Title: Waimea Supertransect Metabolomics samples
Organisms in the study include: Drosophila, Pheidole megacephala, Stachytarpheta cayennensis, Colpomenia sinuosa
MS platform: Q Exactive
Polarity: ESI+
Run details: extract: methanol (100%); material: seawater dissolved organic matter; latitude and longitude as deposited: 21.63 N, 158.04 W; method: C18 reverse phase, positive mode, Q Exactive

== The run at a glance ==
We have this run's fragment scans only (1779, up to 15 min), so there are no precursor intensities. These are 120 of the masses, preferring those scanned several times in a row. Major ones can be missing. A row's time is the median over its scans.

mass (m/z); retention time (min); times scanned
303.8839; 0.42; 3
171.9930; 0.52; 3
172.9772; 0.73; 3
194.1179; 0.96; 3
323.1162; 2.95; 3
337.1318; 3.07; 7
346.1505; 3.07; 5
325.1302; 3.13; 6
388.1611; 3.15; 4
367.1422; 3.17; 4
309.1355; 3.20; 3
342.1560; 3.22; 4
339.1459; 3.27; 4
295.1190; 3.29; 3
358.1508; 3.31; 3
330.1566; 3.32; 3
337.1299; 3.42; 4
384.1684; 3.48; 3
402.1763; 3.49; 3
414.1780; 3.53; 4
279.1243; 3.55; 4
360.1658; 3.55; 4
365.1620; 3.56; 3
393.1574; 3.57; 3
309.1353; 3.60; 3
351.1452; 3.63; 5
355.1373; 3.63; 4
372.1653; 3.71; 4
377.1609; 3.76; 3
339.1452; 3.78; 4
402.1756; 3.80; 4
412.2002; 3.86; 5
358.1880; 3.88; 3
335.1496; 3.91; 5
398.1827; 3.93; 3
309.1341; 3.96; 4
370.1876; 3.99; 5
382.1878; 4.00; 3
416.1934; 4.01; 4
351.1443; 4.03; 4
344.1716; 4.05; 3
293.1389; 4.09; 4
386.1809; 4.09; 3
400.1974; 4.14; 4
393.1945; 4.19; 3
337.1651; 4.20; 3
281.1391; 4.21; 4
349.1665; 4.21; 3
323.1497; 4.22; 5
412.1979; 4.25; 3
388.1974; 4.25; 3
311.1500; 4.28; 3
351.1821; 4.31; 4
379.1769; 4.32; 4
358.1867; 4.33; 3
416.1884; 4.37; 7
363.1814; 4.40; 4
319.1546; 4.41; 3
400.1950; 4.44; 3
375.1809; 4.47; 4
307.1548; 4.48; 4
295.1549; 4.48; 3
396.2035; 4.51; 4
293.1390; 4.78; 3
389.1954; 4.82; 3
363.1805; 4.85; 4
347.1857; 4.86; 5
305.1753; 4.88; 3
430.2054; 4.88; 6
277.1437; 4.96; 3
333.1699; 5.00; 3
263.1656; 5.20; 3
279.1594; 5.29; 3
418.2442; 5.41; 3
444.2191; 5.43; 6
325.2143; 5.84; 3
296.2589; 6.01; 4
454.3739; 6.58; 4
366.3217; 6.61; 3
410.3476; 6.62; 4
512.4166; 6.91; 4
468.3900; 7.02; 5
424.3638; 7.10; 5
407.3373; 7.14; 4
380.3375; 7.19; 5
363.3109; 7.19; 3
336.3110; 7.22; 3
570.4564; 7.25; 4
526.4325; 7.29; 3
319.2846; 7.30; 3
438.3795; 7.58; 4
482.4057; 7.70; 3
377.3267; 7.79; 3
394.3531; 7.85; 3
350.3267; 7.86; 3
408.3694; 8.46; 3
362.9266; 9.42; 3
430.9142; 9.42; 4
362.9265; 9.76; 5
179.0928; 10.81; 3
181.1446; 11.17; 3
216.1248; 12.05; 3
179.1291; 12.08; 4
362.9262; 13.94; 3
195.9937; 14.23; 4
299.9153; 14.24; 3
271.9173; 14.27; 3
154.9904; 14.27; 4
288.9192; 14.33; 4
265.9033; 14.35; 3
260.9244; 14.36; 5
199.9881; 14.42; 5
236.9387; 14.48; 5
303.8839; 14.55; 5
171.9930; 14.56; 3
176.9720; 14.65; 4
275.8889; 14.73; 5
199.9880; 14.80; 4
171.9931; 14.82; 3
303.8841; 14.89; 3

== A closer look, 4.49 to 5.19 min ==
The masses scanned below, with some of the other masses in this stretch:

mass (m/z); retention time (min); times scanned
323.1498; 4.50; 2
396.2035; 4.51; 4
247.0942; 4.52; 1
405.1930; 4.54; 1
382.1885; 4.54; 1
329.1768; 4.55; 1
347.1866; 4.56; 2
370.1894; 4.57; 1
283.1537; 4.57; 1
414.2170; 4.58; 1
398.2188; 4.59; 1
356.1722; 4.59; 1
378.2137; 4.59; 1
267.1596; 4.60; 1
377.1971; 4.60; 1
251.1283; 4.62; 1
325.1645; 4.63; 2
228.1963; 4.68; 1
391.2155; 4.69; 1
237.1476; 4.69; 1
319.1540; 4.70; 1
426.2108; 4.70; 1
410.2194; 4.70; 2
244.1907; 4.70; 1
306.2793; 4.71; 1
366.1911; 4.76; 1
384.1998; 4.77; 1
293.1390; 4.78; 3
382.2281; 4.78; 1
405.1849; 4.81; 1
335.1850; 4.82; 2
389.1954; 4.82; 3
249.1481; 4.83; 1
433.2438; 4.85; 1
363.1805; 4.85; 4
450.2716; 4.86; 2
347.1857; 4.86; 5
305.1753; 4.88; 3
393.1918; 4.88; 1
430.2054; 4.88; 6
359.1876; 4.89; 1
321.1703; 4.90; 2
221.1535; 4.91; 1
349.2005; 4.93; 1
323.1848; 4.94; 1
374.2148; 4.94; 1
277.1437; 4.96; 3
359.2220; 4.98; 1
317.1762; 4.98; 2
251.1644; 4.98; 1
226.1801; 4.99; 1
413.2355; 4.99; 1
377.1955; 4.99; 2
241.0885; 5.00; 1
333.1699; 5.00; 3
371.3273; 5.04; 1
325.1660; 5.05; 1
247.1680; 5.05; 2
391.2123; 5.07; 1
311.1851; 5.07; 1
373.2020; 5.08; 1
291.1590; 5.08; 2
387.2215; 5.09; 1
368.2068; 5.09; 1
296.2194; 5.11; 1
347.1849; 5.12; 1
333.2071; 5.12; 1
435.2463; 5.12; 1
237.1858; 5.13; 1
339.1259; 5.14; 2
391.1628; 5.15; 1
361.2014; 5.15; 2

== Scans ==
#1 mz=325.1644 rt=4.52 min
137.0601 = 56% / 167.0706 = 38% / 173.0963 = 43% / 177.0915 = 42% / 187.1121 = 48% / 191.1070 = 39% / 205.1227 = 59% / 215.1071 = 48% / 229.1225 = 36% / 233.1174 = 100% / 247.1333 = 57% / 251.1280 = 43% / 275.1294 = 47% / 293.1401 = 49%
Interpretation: C17H25O6+; most likely C17H24O6 as [M+H]+. No structure assigned.
Peaks:
- 137.0601 = C8H9O2+
- 167.0706 = C9H11O3+
- 173.0963 = C12H13O+
- 177.0915 = C11H13O2+
- 187.1121 = C13H15O+
- 191.1070 = C12H15O2+
- 205.1227 = C13H17O2+
- 215.1071 = C14H15O2+
- 229.1225 = C15H17O2+
- 233.1174 = C14H17O3+ (loss of C3H8O3)
- 247.1333 = C15H19O3+ (loss of C2H6O3)
- 251.1280 = C14H19O4+ (loss of C3H6O2)
- 275.1294 = C16H19O4+
- 293.1401 = C16H21O5+ (loss of CH4O)

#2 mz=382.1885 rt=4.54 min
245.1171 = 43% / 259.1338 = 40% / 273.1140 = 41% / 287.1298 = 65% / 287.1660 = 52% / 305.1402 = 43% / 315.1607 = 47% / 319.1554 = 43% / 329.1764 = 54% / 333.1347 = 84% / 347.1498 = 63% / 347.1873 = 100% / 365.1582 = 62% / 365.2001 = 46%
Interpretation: C19H28NO7+; most likely C19H24O7 as [M+NH4]+. No structure assigned.
Peaks:
- 245.1171 = C15H17O3+
- 259.1338 = C16H19O3+
- 273.1140 = C16H17O4+
- 287.1298 = C17H19O4+
- 287.1660 = C18H23O3+ (loss of CH5NO4)
- 305.1402 = C17H21O5+ (loss of C2H7NO2)
- 319.1554 = C18H23O5+ (loss of CH5NO2)
- 333.1347 = C18H21O6+
- 347.1498 = C19H23O6+ (loss of H2O + NH3)

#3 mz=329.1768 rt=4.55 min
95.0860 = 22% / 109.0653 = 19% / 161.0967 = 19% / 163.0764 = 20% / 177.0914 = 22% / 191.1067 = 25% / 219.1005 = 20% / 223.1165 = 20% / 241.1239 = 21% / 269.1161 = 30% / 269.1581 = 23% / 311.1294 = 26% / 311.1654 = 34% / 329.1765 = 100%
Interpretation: Tentative composition C20H25O4+. A better scan would help confirm this.
Peaks:
- 95.0860 = C7H11+
- 109.0653 = C7H9O+
- 161.0967 = C11H13O+
- 163.0764 = C10H11O2+
- 177.0914 = C11H13O2+
- 191.1067 = C12H15O2+
- 241.1239 = C16H17O2+ (loss of C4H8O2)
- 311.1654 = C20H23O3+ (loss of H2O)
- 329.1765 = C20H25O4+ (precursor)
Structure candidates for C20H24O4 [M+H]+, most likely first:
- Crocetin, CC(C=CC=C(C)C(=O)O)=CC=CC=C(C)C=CC=C(C)C(=O)O, p=0.24
- other, p=0.76

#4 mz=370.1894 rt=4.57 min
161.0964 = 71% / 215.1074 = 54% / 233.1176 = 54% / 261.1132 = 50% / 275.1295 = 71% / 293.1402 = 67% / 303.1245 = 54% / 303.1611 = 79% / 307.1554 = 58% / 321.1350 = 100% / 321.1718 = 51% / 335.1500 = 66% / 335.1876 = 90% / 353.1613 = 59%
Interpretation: Formula: undetermined. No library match.

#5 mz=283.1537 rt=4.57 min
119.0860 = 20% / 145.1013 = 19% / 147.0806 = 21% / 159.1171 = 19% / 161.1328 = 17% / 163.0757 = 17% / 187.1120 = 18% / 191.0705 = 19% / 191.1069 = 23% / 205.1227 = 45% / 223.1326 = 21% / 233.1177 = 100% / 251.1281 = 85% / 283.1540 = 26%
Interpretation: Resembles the [M+H]+ spectrum of a known compound (COC(=O)C1=CC(O)C23OOC1CC2(C)CCC3C(C)C, m/z 297.1697); the precursor differs by -CH2. Formula C15H22O5, [M+H]+. The scaffold is a hypothesis.
Peaks:
- 119.0860 = C9H11+
- 145.1013 = C11H13+
- 147.0806 = C10H11O+
- 159.1171 = C12H15+
- 161.1328 = C12H17+
- 163.0757 = C10H11O2+
- 187.1120 = C13H15O+
- 191.1069 = C12H15O2+ (loss of C3H8O3)
- 205.1227 = C13H17O2+ (loss of C2H6O3)
- 233.1177 = C14H17O3+
- 251.1281 = C14H19O4+ (loss of CH4O)
- 283.1540 = C15H23O5+ (precursor)

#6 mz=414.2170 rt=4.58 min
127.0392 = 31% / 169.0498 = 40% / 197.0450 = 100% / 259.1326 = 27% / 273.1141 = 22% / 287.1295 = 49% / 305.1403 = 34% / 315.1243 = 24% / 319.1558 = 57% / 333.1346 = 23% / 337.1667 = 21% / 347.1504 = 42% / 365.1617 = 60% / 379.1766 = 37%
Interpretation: Probably not a sample metabolite as such: calcium adduct ion, CaC16H39N2O5Cl+.

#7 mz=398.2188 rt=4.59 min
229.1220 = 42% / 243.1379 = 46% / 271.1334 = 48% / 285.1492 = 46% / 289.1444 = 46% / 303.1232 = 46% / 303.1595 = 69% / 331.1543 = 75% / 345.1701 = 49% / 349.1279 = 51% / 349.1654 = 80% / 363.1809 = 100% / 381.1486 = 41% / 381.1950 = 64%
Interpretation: C20H32NO7+; most likely C20H28O7 as [M+NH4]+. No structure assigned.
Peaks:
- 271.1334 = C17H19O3+
- 285.1492 = C18H21O3+
- 289.1444 = C17H21O4+
- 303.1232 = C17H19O5+
- 303.1595 = C18H23O4+
- 331.1543 = C19H23O5+
- 345.1701 = C20H25O5+ (loss of 2 H2O + NH3)
- 349.1654 = C19H25O6+
- 363.1809 = C20H27O6+ (loss of H2O + NH3)

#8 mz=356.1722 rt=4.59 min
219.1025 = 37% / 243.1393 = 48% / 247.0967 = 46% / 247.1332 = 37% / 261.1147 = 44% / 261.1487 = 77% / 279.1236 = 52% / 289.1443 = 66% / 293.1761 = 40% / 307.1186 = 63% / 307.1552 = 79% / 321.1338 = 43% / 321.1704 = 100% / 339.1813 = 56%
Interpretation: C17H26NO7+; most likely C17H22O7 as [M+NH4]+. No structure assigned.
Peaks:
- 219.1025 = C13H15O3+
- 243.1393 = C16H19O2+
- 247.0967 = C14H15O4+
- 247.1332 = C15H19O3+
- 261.1147 = C15H17O4+
- 261.1487 = C16H21O3+ (loss of CH5NO4)
- 279.1236 = C15H19O5+ (loss of C2H7NO2)
- 307.1186 = C16H19O6+
- 321.1338 = C17H21O6+ (loss of H2O + NH3)

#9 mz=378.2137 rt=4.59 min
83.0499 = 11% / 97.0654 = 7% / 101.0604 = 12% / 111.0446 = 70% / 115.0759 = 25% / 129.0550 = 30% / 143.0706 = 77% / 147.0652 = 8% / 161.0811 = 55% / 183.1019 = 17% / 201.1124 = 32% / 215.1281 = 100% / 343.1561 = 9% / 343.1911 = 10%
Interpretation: C17H32NO8+; most likely C17H28O8 as [M+NH4]+. No structure assigned. Class: Carboxylic acids and derivatives.
Peaks:
- 83.0499 = C5H7O+
- 97.0654 = C6H9O+
- 101.0604 = C5H9O2+
- 111.0446 = C6H7O2+
- 115.0759 = C6H11O2+
- 129.0550 = C6H9O3+
- 143.0706 = C7H11O3+
- 147.0652 = C6H11O4+
- 161.0811 = C7H13O4+
- 183.1019 = C10H15O3+
- 201.1124 = C10H17O4+
- 215.1281 = C11H19O4+
Structure candidates for C17H28O8 [M+NH4]+, most likely first:
- COC(=O)CCCCC(=O)OCCCCOC(=O)CCCCC(=O)O (in silico), p=0.07
- O=C(O)CCCCCC(=O)OCCCCOC(=O)CCCCC(=O)O (in silico), p=0.04
- other, p=0.89

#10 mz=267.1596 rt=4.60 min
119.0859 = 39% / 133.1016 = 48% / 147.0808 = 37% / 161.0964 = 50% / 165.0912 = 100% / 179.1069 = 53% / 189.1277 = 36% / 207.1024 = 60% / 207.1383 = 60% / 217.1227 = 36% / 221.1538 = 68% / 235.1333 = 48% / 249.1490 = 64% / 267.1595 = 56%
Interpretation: Composition C15H23O4+; not identified further.
Peaks:
- 119.0859 = C9H11+
- 133.1016 = C10H13+
- 147.0808 = C10H11O+
- 161.0964 = C11H13O+
- 165.0912 = C10H13O2+
- 179.1069 = C11H15O2+ (loss of C4H8O2)
- 189.1277 = C13H17O+ (loss of C2H6O3)
- 207.1024 = C12H15O3+ (loss of C3H8O)
- 207.1383 = C13H19O2+ (loss of C2H4O2)
- 217.1227 = C14H17O2+
- 221.1538 = C14H21O2+ (loss of CH2O2)
- 235.1333 = C14H19O3+ (loss of CH4O)
- 249.1490 = C15H21O3+ (loss of H2O)
- 267.1595 = C15H23O4+ (precursor)

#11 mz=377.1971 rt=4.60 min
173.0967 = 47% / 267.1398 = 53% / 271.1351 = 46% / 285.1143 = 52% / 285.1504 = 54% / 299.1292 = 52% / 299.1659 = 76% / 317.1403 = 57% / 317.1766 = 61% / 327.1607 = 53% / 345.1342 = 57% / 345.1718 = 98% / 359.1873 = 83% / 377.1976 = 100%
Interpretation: C21H29O6+; most likely C21H28O6 as [M+H]+. No structure assigned.
Peaks:
- 173.0967 = C12H13O+
- 267.1398 = C18H19O2+
- 271.1351 = C17H19O3+
- 285.1504 = C18H21O3+ (loss of C3H8O3)
- 299.1292 = C18H19O4+
- 299.1659 = C19H23O3+ (loss of C2H6O3)
- 317.1403 = C18H21O5+ (loss of C3H8O)
- 317.1766 = C19H25O4+ (loss of C2H4O2)
- 327.1607 = C20H23O4+
- 345.1718 = C20H25O5+ (loss of CH4O)
- 359.1873 = C21H27O5+ (loss of H2O)
- 377.1976 = C21H29O6+ (precursor)

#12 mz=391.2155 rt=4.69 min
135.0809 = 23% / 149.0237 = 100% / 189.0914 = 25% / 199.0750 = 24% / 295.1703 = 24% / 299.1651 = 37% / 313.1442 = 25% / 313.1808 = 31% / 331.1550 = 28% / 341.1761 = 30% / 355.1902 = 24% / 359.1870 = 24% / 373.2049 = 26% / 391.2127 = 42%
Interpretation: Neutral losses: H2O to 373.2049. Formula: undetermined. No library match.

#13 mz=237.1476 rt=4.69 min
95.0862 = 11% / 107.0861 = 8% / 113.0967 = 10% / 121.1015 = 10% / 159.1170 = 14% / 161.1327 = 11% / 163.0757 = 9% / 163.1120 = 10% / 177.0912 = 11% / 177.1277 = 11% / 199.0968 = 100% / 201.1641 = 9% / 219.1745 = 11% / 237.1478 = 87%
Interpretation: Neutral losses: C2H4O2 to 177.1277. Fragments with one fitting formula: 161.1327 C12H17+, 159.1170 C12H15+, 121.1015 C9H13+, 113.0967 C7H13O+, 107.0861 C8H11+, 95.0862 C7H11+. Formula: undetermined. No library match.

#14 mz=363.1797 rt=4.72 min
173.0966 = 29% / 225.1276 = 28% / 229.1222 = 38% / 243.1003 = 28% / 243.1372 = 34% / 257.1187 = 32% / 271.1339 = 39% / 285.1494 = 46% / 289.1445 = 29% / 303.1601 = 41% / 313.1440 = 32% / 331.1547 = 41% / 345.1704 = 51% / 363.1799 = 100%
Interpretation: C20H27O6+; most likely C20H26O6 as [M+H]+. No structure assigned.
Peaks:
- 173.0966 = C12H13O+
- 225.1276 = C16H17O+
- 257.1187 = C16H17O3+
- 271.1339 = C17H19O3+ (loss of C3H8O3)
- 285.1494 = C18H21O3+ (loss of C2H6O3)
- 289.1445 = C17H21O4+ (loss of C3H6O2)
- 303.1601 = C18H23O4+ (loss of C2H4O2)
- 313.1440 = C19H21O4+
- 331.1547 = C19H23O5+ (loss of CH4O)
- 345.1704 = C20H25O5+ (loss of H2O)
- 363.1799 = C20H27O6+ (precursor)

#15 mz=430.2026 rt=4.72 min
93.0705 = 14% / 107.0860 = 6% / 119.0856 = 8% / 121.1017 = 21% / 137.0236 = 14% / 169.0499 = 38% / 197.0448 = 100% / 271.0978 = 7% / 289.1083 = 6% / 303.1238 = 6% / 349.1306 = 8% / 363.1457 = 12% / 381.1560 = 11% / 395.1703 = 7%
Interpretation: Probably not a sample metabolite as such: calcium adduct ion, CaC15H38N2O7S+.

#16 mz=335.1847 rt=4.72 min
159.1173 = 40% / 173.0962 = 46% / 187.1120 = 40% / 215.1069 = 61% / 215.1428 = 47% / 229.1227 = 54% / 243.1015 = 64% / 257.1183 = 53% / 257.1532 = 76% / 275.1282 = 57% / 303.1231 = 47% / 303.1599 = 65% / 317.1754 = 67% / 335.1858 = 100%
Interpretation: Composition C19H27O5+; not identified further.
Peaks:
- 159.1173 = C12H15+
- 173.0962 = C12H13O+
- 187.1120 = C13H15O+
- 215.1069 = C14H15O2+
- 229.1227 = C15H17O2+
- 257.1183 = C16H17O3+
- 275.1282 = C16H19O4+ (loss of C3H8O)
- 303.1599 = C18H23O4+ (loss of CH4O)
- 317.1754 = C19H25O4+ (loss of H2O)
- 335.1858 = C19H27O5+ (precursor)

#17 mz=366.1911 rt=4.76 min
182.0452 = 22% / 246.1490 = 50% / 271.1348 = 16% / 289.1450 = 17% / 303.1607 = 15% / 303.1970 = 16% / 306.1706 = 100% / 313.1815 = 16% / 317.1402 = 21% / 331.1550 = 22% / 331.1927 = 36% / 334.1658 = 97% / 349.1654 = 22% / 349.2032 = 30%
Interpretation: Tentative composition C19H28NO6+.
Peaks:
- 182.0452 = C8H8NO4+
- 246.1490 = C15H20NO2+
- 271.1348 = C17H19O3+
- 289.1450 = C17H21O4+ (loss of C2H7NO2)
- 303.1607 = C18H23O4+ (loss of CH5NO2)
- 306.1706 = C17H24NO4+ (loss of C2H4O2)
- 317.1402 = C18H21O5+
- 331.1550 = C19H23O5+ (loss of H2O + NH3)
- 334.1658 = C18H24NO5+ (loss of CH4O)
- 349.1654 = C19H25O6+ (loss of NH3)

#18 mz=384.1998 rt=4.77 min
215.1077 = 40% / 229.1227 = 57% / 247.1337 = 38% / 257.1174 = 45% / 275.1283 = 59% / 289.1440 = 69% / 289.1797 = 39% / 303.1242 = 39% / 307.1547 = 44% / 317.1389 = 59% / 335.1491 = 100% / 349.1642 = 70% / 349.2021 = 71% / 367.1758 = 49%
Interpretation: C19H30NO7+; most likely C19H26O7 as [M+NH4]+. No structure assigned.
Peaks:
- 247.1337 = C15H19O3+
- 257.1174 = C16H17O3+
- 275.1283 = C16H19O4+
- 289.1440 = C17H21O4+
- 289.1797 = C18H25O3+ (loss of CH5NO4)
- 303.1242 = C17H19O5+
- 307.1547 = C17H23O5+ (loss of C2H7NO2)
- 317.1389 = C18H21O5+
- 335.1491 = C18H23O6+
- 367.1758 = C19H27O7+ (loss of NH3)

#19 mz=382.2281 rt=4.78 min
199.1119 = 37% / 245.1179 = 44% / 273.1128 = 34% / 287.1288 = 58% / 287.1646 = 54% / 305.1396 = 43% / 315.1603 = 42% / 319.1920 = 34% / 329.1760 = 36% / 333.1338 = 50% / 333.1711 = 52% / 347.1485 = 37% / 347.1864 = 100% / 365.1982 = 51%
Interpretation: Formula: undetermined. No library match.

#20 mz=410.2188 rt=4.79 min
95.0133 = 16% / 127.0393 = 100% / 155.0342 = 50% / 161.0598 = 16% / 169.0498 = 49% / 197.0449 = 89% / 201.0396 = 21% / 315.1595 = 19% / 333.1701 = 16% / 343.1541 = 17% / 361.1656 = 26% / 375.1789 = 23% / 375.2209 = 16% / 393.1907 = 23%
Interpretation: Tentative composition C21H32NO7+.
Peaks:
- 95.0133 = C5H3O2+
- 127.0393 = C6H7O3+
- 155.0342 = C7H7O4+
- 161.0598 = C10H9O2+
- 169.0498 = C8H9O4+
- 197.0449 = C9H9O5+
- 201.0396 = C8H9O6+
- 315.1595 = C19H23O4+
- 333.1701 = C19H25O5+ (loss of C2H7NO2)
- 343.1541 = C20H23O5+
- 361.1656 = C20H25O6+
- 393.1907 = C21H29O7+ (loss of NH3)

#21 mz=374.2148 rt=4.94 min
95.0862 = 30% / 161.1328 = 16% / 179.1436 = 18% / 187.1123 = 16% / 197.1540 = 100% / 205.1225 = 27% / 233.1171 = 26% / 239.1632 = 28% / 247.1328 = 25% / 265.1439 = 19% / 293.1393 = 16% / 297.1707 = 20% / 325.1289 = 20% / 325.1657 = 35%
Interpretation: Fragments with one fitting formula: 161.1328 C12H17+, 95.0862 C7H11+. Formula: undetermined. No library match.

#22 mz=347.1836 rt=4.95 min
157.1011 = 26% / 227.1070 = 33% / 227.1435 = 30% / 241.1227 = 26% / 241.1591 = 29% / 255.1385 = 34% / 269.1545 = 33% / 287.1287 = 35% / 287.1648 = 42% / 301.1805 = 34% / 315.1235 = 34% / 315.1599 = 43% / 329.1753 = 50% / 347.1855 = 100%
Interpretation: Composition C20H27O5+; not identified further. A better scan would help confirm this.
Peaks:
- 157.1011 = C12H13+
- 227.1070 = C15H15O2+
- 227.1435 = C16H19O+
- 241.1227 = C16H17O2+
- 241.1591 = C17H21O+
- 255.1385 = C17H19O2+ (loss of C3H8O3)
- 269.1545 = C18H21O2+ (loss of C2H6O3)
- 287.1287 = C17H19O4+ (loss of C3H8O)
- 287.1648 = C18H23O3+ (loss of C2H4O2)
- 301.1805 = C19H25O3+ (loss of CH2O2)
- 315.1599 = C19H23O4+ (loss of CH4O)
- 329.1753 = C20H25O4+ (loss of H2O)
- 347.1855 = C20H27O5+ (precursor)

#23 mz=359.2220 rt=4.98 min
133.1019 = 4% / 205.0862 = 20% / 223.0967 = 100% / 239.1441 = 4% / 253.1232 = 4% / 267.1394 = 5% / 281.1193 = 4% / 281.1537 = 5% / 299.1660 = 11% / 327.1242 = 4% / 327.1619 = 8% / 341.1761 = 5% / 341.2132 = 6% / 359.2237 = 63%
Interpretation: Tentative composition C22H31O4+. A better scan would help confirm this.
Peaks:
- 133.1019 = C10H13+
- 205.0862 = C12H13O3+
- 223.0967 = C12H15O4+
- 239.1441 = C17H19O+
- 281.1537 = C19H21O2+
- 299.1660 = C19H23O3+ (loss of C3H8O)
- 341.2132 = C22H29O3+ (loss of H2O)
- 359.2237 = C22H31O4+ (precursor)

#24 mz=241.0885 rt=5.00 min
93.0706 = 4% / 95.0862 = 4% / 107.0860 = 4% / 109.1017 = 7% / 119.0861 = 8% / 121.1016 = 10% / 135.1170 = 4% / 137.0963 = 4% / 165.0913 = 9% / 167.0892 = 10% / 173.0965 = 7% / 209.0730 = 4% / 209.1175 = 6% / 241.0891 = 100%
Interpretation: Neutral losses: C2H2O3 to 167.0892. Candidate ion formulas, none certain: C12H17O3S+ 0.58. Assuming C12H17O3S+: assigned product ions: 209.1175 C12H17O3+, 173.0965 C12H13O+, 167.0892 C10H15S+, 165.0913 C10H13O2+, 137.0963 C9H13O+, 135.1170 C10H15+, 121.1016 C9H13+, 119.0861 C9H11+, 109.1017 C8H13+, 107.0860 C8H11+, 95.0862 C7H11+, 93.0706 C7H9+. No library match.

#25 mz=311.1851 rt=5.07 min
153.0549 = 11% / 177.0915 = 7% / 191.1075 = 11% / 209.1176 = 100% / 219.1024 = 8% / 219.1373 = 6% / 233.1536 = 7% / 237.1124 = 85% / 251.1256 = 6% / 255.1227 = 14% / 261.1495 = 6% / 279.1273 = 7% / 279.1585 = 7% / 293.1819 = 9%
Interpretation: C17H27O5+; most likely C17H26O5 as [M+H]+. No structure assigned.
Peaks:
- 153.0549 = C8H9O3+
- 177.0915 = C11H13O2+
- 191.1075 = C12H15O2+
- 209.1176 = C12H17O3+
- 233.1536 = C15H21O2+ (loss of C2H6O3)
- 237.1124 = C13H17O4+ (loss of C4H10O)
- 255.1227 = C13H19O5+ (loss of C4H8)
- 261.1495 = C16H21O3+

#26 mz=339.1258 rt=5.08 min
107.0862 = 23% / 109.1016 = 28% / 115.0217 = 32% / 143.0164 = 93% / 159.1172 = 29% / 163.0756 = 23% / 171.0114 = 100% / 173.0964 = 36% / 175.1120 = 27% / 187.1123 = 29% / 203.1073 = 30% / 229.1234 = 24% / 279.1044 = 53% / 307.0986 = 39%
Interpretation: Neutral losses: C2H4O2 to 279.1044. Fragments with one fitting formula: 159.1172 C12H15+, 109.1016 C8H13+, 107.0862 C8H11+. Formula: undetermined. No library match.

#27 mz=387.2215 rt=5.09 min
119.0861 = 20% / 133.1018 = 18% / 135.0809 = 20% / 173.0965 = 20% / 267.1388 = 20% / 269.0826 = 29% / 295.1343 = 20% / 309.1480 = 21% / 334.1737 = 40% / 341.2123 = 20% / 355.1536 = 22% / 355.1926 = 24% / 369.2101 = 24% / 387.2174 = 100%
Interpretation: C19H32NO7+; most likely C19H28O7 as [M+NH4]+. No structure assigned. What was isolated is the M+1 isotope of that ion.

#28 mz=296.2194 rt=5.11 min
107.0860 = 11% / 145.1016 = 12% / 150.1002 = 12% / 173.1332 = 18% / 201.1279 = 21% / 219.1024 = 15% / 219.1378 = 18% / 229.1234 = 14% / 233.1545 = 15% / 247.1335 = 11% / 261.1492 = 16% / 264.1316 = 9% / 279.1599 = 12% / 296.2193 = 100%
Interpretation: Formula: undetermined. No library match.

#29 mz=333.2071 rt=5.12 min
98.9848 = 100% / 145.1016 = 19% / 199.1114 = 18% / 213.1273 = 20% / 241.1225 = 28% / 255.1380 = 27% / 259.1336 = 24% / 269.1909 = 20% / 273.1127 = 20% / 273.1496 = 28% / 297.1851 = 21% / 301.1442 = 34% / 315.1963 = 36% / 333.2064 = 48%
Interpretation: Composition C20H29O4+; not identified further.
Peaks:
- 145.1016 = C11H13+
- 255.1380 = C17H19O2+
- 259.1336 = C16H19O3+ (loss of C4H10O)
- 269.1909 = C19H25O+ (loss of CH2O2 + H2O)
- 273.1496 = C17H21O3+ (loss of C3H8O)
- 297.1851 = C20H25O2+ (loss of 2 H2O)
- 315.1963 = C20H27O3+ (loss of H2O)
- 333.2064 = C20H29O4+ (precursor)

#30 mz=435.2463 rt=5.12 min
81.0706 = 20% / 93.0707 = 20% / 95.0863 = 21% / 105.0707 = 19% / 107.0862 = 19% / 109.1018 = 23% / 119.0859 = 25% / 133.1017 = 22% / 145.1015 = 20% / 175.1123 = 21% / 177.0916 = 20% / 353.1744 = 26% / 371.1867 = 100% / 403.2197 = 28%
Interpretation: Fragments with one fitting formula: 145.1015 C11H13+, 133.1017 C10H13+, 119.0859 C9H11+, 109.1018 C8H13+, 107.0862 C8H11+, 105.0707 C8H9+, 95.0863 C7H11+, 93.0707 C7H9+, 81.0706 C6H9+. Formula: undetermined. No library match.

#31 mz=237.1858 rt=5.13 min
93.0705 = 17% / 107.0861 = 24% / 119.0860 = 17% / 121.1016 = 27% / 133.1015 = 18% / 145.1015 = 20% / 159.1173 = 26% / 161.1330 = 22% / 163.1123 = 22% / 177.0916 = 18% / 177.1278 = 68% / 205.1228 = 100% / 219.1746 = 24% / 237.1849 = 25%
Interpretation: Composition C15H25O2+; not identified further.
Peaks:
- 93.0705 = C7H9+
- 107.0861 = C8H11+
- 119.0860 = C9H11+
- 121.1016 = C9H13+
- 133.1015 = C10H13+
- 159.1173 = C12H15+
- 161.1330 = C12H17+ (loss of C3H8O2)
- 163.1123 = C11H15O+ (loss of C4H10O)
- 177.1278 = C12H17O+ (loss of C3H8O)
- 219.1746 = C15H23O+ (loss of H2O)
- 237.1849 = C15H25O2+ (precursor)

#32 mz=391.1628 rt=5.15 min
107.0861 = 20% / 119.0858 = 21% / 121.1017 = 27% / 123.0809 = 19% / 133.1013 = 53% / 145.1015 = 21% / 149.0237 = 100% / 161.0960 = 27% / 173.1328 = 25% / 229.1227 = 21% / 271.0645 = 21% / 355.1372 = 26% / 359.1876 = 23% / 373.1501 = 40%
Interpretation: C20H29ClNaO4+; most likely C20H29ClO4 as [M+Na]+. No structure assigned. A better scan would help confirm this.
Peaks:
- 107.0861 = C8H11+
- 119.0858 = C9H11+
- 121.1017 = C9H13+
- 123.0809 = C8H11O+
- 133.1013 = C10H13+
- 145.1015 = C11H13+
- 149.0237 = C8H5O3+
- 161.0960 = C11H13O+
- 173.1328 = C13H17+
- 229.1227 = C15H17O2+

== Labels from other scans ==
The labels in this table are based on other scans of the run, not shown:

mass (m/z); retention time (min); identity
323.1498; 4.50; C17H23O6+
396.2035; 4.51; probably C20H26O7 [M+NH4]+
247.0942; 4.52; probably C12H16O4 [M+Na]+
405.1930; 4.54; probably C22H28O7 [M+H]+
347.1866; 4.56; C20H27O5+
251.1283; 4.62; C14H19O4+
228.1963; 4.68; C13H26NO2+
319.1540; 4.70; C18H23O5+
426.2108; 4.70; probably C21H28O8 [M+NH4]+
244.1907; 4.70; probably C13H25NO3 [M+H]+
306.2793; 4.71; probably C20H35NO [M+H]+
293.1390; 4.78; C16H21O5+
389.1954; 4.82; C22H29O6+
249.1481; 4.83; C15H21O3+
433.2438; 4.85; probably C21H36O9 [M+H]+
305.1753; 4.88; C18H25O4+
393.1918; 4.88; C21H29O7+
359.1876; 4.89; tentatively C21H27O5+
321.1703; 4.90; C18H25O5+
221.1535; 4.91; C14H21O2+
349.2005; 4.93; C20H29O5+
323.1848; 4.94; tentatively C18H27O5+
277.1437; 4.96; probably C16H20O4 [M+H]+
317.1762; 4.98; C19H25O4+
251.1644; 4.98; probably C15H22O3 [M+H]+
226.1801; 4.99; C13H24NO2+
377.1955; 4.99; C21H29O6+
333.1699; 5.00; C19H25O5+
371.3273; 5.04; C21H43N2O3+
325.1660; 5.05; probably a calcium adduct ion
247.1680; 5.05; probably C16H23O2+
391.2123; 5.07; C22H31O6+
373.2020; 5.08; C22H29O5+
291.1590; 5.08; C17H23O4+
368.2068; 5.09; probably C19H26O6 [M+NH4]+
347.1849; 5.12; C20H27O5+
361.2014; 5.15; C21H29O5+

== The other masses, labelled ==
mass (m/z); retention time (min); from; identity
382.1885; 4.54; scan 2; probably C19H24O7 [M+NH4]+
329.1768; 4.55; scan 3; tentatively C20H25O4+
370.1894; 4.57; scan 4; unknown
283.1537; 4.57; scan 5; probably C15H22O5 [M+H]+
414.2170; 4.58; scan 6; probably a calcium adduct ion
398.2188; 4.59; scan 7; probably C20H28O7 [M+NH4]+
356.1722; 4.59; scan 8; probably C17H22O7 [M+NH4]+
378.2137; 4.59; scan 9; probably C17H28O8 [M+NH4]+
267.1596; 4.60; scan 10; C15H23O4+
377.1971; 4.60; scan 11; probably C21H28O6 [M+H]+
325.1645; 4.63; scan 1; probably C17H24O6 [M+H]+
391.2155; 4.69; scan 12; unknown
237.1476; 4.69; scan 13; unknown
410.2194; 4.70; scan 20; tentatively C21H32NO7+
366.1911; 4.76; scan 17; tentatively C19H28NO6+
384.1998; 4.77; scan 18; probably C19H26O7 [M+NH4]+
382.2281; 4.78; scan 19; unknown
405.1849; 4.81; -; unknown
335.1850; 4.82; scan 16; C19H27O5+
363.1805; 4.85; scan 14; probably C20H26O6 [M+H]+
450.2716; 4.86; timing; probably [M+NH4]+ of the molecule that gives 433.2438 (C21H36O9)
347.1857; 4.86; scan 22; probably C20H27O5+
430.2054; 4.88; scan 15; probably a calcium adduct ion
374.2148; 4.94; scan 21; unknown
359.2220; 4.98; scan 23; tentatively C22H31O4+
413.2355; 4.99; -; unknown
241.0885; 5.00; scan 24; unknown
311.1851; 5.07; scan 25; probably C17H26O5 [M+H]+
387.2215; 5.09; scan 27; perhaps an isotope peak of C19H32NO7+
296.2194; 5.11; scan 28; unknown
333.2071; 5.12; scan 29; C20H29O4+
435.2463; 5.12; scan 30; unknown
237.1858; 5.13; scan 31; C15H25O2+
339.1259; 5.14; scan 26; unknown
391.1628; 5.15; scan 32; probably C20H29ClO4 [M+Na]+

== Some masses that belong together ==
- At 4.85 min, 2 masses probably come from one molecule, C21H36O9: 433.2438 [M+H]+ and 450.2716 [M+NH4]+.